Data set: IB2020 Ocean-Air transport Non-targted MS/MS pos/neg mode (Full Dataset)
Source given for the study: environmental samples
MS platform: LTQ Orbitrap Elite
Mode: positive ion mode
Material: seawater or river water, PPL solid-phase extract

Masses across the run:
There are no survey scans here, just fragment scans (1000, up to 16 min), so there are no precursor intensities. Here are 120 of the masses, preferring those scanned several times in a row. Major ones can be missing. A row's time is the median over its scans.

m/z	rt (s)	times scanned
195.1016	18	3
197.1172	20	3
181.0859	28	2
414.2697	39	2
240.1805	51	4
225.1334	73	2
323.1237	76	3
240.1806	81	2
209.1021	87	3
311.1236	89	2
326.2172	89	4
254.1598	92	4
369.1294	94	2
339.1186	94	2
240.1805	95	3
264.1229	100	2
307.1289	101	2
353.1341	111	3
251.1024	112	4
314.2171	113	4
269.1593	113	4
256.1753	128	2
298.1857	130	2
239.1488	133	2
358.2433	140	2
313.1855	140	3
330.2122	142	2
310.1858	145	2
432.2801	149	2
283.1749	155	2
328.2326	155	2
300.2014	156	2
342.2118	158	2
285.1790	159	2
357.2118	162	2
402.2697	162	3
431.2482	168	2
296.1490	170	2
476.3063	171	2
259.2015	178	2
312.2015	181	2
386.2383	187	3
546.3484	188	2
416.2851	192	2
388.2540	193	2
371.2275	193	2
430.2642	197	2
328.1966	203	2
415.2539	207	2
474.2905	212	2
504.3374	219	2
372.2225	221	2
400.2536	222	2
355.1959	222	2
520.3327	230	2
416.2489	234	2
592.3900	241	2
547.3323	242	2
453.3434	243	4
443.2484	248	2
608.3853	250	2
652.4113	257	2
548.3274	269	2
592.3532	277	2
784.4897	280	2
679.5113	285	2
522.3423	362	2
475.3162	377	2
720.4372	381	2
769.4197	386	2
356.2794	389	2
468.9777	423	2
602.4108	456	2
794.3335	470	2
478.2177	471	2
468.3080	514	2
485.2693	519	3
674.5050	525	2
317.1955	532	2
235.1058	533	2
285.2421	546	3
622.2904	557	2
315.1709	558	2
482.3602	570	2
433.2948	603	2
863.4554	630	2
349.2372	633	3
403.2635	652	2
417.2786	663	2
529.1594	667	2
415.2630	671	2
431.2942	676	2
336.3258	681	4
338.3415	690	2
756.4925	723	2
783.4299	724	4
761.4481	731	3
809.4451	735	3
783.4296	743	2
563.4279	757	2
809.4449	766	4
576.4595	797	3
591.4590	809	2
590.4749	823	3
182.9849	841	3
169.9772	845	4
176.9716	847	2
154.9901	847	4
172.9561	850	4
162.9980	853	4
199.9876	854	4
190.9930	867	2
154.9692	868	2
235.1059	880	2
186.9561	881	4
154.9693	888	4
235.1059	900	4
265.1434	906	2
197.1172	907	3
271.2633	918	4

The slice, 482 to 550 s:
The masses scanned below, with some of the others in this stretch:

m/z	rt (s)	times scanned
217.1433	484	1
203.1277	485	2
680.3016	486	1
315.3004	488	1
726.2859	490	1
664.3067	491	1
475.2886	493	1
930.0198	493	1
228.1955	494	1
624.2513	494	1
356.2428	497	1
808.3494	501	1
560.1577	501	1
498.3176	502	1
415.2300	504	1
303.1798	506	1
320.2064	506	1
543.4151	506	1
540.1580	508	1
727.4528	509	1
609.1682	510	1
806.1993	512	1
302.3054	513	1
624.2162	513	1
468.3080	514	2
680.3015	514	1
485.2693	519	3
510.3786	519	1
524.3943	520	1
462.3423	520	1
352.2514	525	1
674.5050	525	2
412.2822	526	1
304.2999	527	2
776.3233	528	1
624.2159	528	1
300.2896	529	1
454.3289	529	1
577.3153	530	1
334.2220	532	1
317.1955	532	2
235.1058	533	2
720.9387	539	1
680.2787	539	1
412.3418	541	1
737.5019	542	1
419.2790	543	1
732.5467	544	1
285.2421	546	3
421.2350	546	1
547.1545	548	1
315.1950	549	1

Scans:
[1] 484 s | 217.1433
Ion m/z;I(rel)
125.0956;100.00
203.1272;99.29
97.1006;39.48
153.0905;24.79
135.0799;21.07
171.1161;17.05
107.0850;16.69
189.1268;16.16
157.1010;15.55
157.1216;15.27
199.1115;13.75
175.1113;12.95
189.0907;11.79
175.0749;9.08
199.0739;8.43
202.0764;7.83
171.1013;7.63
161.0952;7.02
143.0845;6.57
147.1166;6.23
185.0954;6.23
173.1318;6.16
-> Tentatively Dimethyl azelate, COC(=O)CCCCCCCC(=O)OC (C11H20O4, [M+H]+). Likely class: Fatty Acyls.
Peak assignments:
m/z 203.1272 C10H19O4+ (loss of CH2)
m/z 171.1013 C9H15O3+ (loss of C2H6O)
m/z 157.1216 C9H17O2+ (loss of C2H4O2)
m/z 153.0905 C9H13O2+
m/z 135.0799 C9H11O+
m/z 125.0956 C8H13O+ (loss of C3H8O3)
m/z 107.0850 C8H11+
m/z 97.1006 C7H13+ (loss of C4H8O4)
Possible structures for C11H20O4 [M+H]+ (probability):
Dimethyl azelate, COC(=O)CCCCCCCC(=O)OC 0.66
10-Methoxy-10-oxodecanoic acid, COC(=O)CCCCCCCCC(=O)O 0.04
none of these 0.30

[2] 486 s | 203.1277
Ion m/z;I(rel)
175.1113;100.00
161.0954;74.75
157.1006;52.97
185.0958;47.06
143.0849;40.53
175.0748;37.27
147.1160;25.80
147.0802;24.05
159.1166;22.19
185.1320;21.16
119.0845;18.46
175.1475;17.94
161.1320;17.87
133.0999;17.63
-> The ion is C10H19O4+. Possibly formed in the source.

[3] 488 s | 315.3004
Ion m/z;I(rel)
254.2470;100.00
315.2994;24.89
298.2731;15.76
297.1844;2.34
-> Ion C18H39N2O2+, likely [M+H]+ of C18H38N2O2; structure open.
Peak assignments:
m/z 315.2994 C18H39N2O2+ (precursor)
m/z 298.2731 C18H36NO2+ (loss of NH3)
m/z 254.2470 C16H32NO+ (loss of C2H7NO)
Possible structures for C18H38N2O2 [M+H]+ (probability):
N-[2-(2-hydroxyethylamino)ethyl]tetradecanamide, CCCCCCCCCCCCCC(=O)NCCNCCO 0.18
none of these 0.82

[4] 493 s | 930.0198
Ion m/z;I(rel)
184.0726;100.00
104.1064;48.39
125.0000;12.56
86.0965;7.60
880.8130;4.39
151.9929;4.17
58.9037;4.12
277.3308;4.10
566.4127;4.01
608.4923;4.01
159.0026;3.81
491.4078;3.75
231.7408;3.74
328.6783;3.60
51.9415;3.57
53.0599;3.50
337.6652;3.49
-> Small ions: 104.1064 C5H14NO+, 86.0965 C5H12N+. Possible markers: 104.1064 (choline).

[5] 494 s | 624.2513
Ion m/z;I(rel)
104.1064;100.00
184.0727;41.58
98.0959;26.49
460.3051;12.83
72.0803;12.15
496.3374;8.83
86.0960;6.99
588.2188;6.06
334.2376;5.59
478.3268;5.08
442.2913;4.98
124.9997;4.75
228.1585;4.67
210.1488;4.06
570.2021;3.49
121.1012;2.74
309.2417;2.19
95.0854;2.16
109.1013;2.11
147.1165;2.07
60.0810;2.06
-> Small ions: 104.1064 C5H14NO+, 98.0959 C6H12N+, 86.0960 C5H12N+, 72.0803 C4H10N+. Possible markers: 104.1064 (choline).

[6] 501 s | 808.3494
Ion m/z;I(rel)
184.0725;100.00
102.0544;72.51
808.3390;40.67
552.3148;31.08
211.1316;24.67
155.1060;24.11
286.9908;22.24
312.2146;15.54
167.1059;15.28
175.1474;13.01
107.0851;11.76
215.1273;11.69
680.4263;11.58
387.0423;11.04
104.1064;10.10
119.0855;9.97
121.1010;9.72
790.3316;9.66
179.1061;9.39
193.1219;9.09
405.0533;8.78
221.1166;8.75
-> Small ions: 155.1060 C9H15O2+, 121.1010 C9H13+, 119.0855 C9H11+, 107.0851 C8H11+, 104.1064 C5H14NO+, 102.0544 C4H8NO2+.

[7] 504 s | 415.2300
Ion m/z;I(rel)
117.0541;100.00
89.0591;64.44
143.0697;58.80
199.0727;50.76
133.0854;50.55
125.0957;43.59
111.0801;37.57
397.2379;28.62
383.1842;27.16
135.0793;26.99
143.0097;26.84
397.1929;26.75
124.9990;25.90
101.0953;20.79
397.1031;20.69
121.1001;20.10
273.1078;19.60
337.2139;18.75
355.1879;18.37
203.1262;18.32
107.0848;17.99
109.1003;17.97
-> Small ions: 143.0697 C7H11O3+, 133.0854 C6H13O3+, 125.0957 C8H13O+, 121.1001 C9H13+, 117.0541 C5H9O3+, 111.0801 C7H11O+, 109.1003 C8H13+, 107.0848 C8H11+, 101.0953 C6H13O+, 89.0591 C4H9O2+. Possible markers: 133.0854 (polyethylene glycol unit), 89.0591 (polyethylene glycol unit). Formula candidates: C19H36NaO8+, score 0.26.

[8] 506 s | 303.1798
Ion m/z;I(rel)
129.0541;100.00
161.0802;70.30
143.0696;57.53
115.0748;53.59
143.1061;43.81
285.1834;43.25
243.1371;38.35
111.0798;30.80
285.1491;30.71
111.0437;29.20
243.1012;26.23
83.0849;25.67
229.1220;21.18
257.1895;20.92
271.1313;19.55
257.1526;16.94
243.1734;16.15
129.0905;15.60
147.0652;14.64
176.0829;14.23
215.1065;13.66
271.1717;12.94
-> Ion C15H27O6+, likely [M+H]+ of C15H26O6; structure open.
Peak assignments:
m/z 215.1065 C14H15O2+
m/z 161.0802 C7H13O4+ (loss of C8H14O2)
m/z 147.0652 C6H11O4+ (loss of C9H16O2)
m/z 143.1061 C8H15O2+ (loss of C7H12O4)
m/z 143.0696 C7H11O3+ (loss of C8H16O3)
m/z 129.0905 C7H13O2+ (loss of C8H14O4)
m/z 129.0541 C6H9O3+ (loss of C9H18O3)
m/z 115.0748 C6H11O2+ (loss of C9H16O4)
m/z 111.0798 C7H11O+ (loss of C8H16O5)
m/z 111.0437 C6H7O2+ (loss of C9H20O4)
m/z 83.0849 C6H11+

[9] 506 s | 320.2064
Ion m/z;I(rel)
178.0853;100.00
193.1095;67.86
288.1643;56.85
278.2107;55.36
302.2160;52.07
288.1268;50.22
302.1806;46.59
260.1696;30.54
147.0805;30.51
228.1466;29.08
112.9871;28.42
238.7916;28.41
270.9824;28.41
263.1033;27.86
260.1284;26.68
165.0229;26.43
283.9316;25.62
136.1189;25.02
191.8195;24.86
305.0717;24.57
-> Ion formula probably C15H30NO6+. This ion alone may not settle the call.

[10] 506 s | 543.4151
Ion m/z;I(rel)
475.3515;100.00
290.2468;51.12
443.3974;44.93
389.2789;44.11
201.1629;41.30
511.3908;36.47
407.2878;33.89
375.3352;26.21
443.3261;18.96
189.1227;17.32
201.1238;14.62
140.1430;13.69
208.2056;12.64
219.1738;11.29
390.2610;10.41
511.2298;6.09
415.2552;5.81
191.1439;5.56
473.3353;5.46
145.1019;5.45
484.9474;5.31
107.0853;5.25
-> Neutral losses: C5H8 to 475.3515. Formula candidates: C33H55N2O4+, score 0.77. Assuming C33H55N2O4+: assigned ions: 475.3515 C28H47N2O4+, 473.3353 C28H45N2O4+, 443.3974 C29H51N2O+, 443.3261 C27H43N2O3+, 407.2878 C23H39N2O4+, 390.2610 C23H36NO4+, 389.2789 C23H37N2O3+, 375.3352 C24H43N2O+, 290.2468 C19H32NO+, 219.1738 C15H23O+, 208.2056 C14H26N+, 201.1629 C15H21+, 189.1227 C8H17N2O3+, 140.1430 C9H18N+, 107.0853 C8H11+.

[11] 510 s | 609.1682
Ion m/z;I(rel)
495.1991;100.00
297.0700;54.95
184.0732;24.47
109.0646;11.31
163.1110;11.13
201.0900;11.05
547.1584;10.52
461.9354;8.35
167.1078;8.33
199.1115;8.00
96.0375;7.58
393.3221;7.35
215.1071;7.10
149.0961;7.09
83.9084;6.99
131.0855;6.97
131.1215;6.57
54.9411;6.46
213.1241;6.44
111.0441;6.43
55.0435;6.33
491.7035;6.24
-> Small ions: 163.1110 C11H15O+, 111.0441 C6H7O2+, 109.0646 C7H9O+.

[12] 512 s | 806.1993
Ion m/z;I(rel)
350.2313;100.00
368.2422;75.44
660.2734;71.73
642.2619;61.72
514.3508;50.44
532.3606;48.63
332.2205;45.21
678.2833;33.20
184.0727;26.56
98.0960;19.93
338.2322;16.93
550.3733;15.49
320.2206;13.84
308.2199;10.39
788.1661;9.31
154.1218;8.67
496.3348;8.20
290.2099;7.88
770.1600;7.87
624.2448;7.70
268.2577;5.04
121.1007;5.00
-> Small ions: 154.1218 C9H16NO+, 121.1007 C9H13+, 98.0960 C6H12N+.

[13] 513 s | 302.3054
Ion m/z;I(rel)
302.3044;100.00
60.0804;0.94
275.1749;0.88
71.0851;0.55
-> The ion is C18H40NO2+.
Peak assignments:
m/z 302.3044 C18H40NO2+ (precursor)
m/z 71.0851 C5H11+

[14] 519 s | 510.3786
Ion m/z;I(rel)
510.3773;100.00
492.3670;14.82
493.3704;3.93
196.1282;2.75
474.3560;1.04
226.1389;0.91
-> The ion is C29H52NO6+.
Peak assignments:
m/z 510.3773 C29H52NO6+ (precursor)
m/z 492.3670 C29H50NO5+ (loss of H2O)
m/z 474.3560 C29H48NO4+ (loss of 2 H2O)
Possible structures for C29H51NO6 [M+H]+ (probability):
CCCCCCCCCCCCCCCCCC1(C)OC(=O)C(CN2C(=O)CCC2C(=O)OC)C1O 0.11
CCCCCCCC(O)CCCCCCC(C(=O)O)C(O)CCC1(O)CC(CC2=CCN=C2)CC1O 0.07
none of these 0.82

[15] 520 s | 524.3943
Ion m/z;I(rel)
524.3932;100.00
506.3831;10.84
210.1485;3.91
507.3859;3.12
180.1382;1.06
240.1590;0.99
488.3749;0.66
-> The ion is C30H54NO6+.
Peak assignments:
m/z 524.3932 C30H54NO6+ (precursor)
m/z 506.3831 C30H52NO5+ (loss of H2O)
m/z 240.1590 C13H22NO3+
m/z 210.1485 C12H20NO2+
m/z 180.1382 C11H18NO+

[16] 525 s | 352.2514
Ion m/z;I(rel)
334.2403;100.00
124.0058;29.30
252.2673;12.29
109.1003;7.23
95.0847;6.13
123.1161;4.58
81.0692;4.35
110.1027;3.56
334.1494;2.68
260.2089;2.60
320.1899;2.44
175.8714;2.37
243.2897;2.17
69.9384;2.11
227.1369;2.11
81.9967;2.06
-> Ion C17H38NO4S+, likely [M+H]+ of C17H37NO4S; structure open. Likely class: Organic sulfonic acids and derivatives.
Peak assignments:
m/z 334.2403 C17H36NO3S+ (loss of H2O)
m/z 252.2673 C17H34N+
m/z 124.0058 C2H6NO3S+
m/z 123.1161 C9H15+
m/z 109.1003 C8H13+
m/z 95.0847 C7H11+
m/z 81.0692 C6H9+

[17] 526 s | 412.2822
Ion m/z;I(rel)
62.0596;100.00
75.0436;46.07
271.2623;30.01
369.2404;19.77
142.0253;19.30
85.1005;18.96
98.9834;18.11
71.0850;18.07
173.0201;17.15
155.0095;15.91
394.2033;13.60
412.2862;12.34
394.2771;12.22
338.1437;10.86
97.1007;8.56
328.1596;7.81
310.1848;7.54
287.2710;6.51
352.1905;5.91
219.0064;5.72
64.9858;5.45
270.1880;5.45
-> Probably LPE O-14:0, C19H42NO6P, as [M+H]+.
Peak assignments:
m/z 271.2623 C17H35O2+ (loss of C2H8NO4P)
m/z 173.0201 C3H10O6P+
m/z 155.0095 C3H8O5P+
m/z 142.0253 C2H9NO4P+
m/z 98.9834 H4O4P+
m/z 97.1007 C7H13+
m/z 85.1005 C6H13+
m/z 75.0436 C3H7O2+
m/z 71.0850 C5H11+
m/z 62.0596 C2H8NO+

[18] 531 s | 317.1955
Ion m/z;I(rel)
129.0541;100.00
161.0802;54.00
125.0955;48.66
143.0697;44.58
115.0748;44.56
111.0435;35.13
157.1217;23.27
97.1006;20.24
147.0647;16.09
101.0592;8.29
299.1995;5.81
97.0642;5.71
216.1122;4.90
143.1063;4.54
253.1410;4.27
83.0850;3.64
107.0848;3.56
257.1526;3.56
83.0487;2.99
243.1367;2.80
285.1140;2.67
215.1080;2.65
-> Ion C16H29O6+, likely [M+H]+ of C16H28O6; structure open. Likely class: Fatty Acyls.
Peak assignments:
m/z 161.0802 C7H13O4+ (loss of C9H16O2)
m/z 157.1217 C9H17O2+ (loss of C7H12O4)
m/z 147.0647 C6H11O4+ (loss of C10H18O2)
m/z 143.1063 C8H15O2+ (loss of C8H14O4)
m/z 143.0697 C7H11O3+ (loss of C9H18O3)
m/z 129.0541 C6H9O3+ (loss of C10H20O3)
m/z 125.0955 C8H13O+ (loss of C8H16O5)
m/z 115.0748 C6H11O2+
m/z 111.0435 C6H7O2+
m/z 101.0592 C5H9O2+
m/z 97.1006 C7H13+
m/z 97.0642 C6H9O+

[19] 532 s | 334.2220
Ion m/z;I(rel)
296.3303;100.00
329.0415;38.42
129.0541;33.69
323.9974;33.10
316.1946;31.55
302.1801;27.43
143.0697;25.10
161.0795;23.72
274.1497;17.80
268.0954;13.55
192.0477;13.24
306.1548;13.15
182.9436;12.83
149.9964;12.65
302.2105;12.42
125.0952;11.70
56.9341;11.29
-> Ion formula probably C16H32NO6+. This ion alone may not settle the call.

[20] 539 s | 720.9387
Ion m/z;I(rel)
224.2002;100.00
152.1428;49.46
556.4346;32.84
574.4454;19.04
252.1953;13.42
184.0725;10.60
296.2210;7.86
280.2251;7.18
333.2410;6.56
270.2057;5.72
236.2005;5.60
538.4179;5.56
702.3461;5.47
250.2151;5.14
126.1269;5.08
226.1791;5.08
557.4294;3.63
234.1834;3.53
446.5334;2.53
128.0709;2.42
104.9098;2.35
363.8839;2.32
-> Small ions: 152.1428 C10H18N+, 126.1269 C8H16N+.

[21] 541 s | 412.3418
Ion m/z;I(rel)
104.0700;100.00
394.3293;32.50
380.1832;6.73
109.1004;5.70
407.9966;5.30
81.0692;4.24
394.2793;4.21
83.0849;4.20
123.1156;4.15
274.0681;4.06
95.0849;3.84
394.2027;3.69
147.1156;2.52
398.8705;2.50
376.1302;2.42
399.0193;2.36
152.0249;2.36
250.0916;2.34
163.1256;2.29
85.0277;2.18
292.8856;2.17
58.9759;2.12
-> The ion is C24H46NO4+.
Peak assignments:
m/z 394.3293 C24H44NO3+ (loss of H2O)
m/z 123.1156 C9H15+
m/z 109.1004 C8H13+
m/z 104.0700 C4H10NO2+
m/z 83.0849 C6H11+
m/z 81.0692 C6H9+

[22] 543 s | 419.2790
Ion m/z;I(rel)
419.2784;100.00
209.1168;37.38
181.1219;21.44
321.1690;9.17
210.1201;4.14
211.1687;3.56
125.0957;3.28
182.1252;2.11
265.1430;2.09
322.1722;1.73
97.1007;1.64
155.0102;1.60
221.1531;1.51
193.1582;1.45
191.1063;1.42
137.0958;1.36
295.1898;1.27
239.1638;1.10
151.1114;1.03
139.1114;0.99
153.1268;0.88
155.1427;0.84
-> The ion is C25H39O5+.
Peak assignments:
m/z 419.2784 C25H39O5+ (precursor)
m/z 321.1690 C18H25O5+ (loss of C7H14)
m/z 265.1430 C15H21O4+ (loss of C10H18O)
m/z 221.1531 C14H21O2+ (loss of C11H18O3)
m/z 211.1687 C13H23O2+
m/z 209.1168 C12H17O3+
m/z 181.1219 C11H17O2+
m/z 125.0957 C8H13O+
m/z 97.1007 C7H13+

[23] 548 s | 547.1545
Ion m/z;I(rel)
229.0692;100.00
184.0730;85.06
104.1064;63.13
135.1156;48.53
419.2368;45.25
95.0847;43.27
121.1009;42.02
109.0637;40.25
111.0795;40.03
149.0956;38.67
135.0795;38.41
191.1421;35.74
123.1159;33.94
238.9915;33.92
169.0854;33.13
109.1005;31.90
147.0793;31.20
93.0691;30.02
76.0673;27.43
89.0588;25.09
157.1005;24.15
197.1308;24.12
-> Small ions: 169.0854 C9H13O3+, 157.1005 C12H13+, 149.0956 C10H13O+, 135.0795 C9H11O+, 123.1159 C9H15+, 121.1009 C9H13+, 111.0795 C7H11O+, 109.1005 C8H13+, 104.1064 C5H14NO+, 95.0847 C7H11+, 93.0691 C7H9+, 89.0588 C4H9O2+. Possible markers: 104.1064 (choline), 89.0588 (polyethylene glycol unit).

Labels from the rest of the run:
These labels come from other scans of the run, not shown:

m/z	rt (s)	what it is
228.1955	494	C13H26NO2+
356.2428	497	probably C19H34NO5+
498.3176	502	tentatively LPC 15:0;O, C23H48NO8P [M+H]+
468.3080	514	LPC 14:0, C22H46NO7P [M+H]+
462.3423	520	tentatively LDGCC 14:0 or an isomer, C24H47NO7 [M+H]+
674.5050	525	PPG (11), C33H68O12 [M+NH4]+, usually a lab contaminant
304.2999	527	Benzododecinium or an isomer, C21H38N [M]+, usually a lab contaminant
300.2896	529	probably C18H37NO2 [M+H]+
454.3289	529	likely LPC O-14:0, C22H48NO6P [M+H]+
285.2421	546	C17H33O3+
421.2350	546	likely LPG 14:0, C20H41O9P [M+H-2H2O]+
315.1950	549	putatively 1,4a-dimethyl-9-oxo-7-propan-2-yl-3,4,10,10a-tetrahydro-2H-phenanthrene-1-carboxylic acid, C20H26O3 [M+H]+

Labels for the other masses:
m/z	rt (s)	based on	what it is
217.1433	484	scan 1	tentatively Dimethyl azelate, C11H20O4 [M+H]+
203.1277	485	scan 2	probably C10H19O4+
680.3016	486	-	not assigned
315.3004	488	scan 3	probably C18H38N2O2 [M+H]+
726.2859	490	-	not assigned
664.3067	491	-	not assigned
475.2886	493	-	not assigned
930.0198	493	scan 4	not assigned
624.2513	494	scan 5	not assigned
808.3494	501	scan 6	not assigned
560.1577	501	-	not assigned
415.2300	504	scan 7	not assigned
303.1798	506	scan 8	probably C15H26O6 [M+H]+
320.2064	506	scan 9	tentatively C15H30NO6+
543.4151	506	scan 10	not assigned
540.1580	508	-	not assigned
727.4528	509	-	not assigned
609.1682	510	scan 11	not assigned
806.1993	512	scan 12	not assigned
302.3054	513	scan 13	C18H40NO2+
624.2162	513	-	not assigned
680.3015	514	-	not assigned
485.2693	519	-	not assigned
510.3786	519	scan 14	C29H52NO6+
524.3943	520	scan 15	C30H54NO6+
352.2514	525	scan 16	probably C17H37NO4S [M+H]+
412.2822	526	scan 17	likely LPE O-14:0, C19H42NO6P [M+H]+
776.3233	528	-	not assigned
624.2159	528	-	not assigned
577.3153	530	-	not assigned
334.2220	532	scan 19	tentatively C16H32NO6+
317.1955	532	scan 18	probably C16H28O6 [M+H]+
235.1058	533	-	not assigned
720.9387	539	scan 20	not assigned
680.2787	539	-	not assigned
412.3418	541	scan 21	C24H46NO4+
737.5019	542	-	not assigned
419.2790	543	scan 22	C25H39O5+
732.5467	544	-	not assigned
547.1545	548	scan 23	not assigned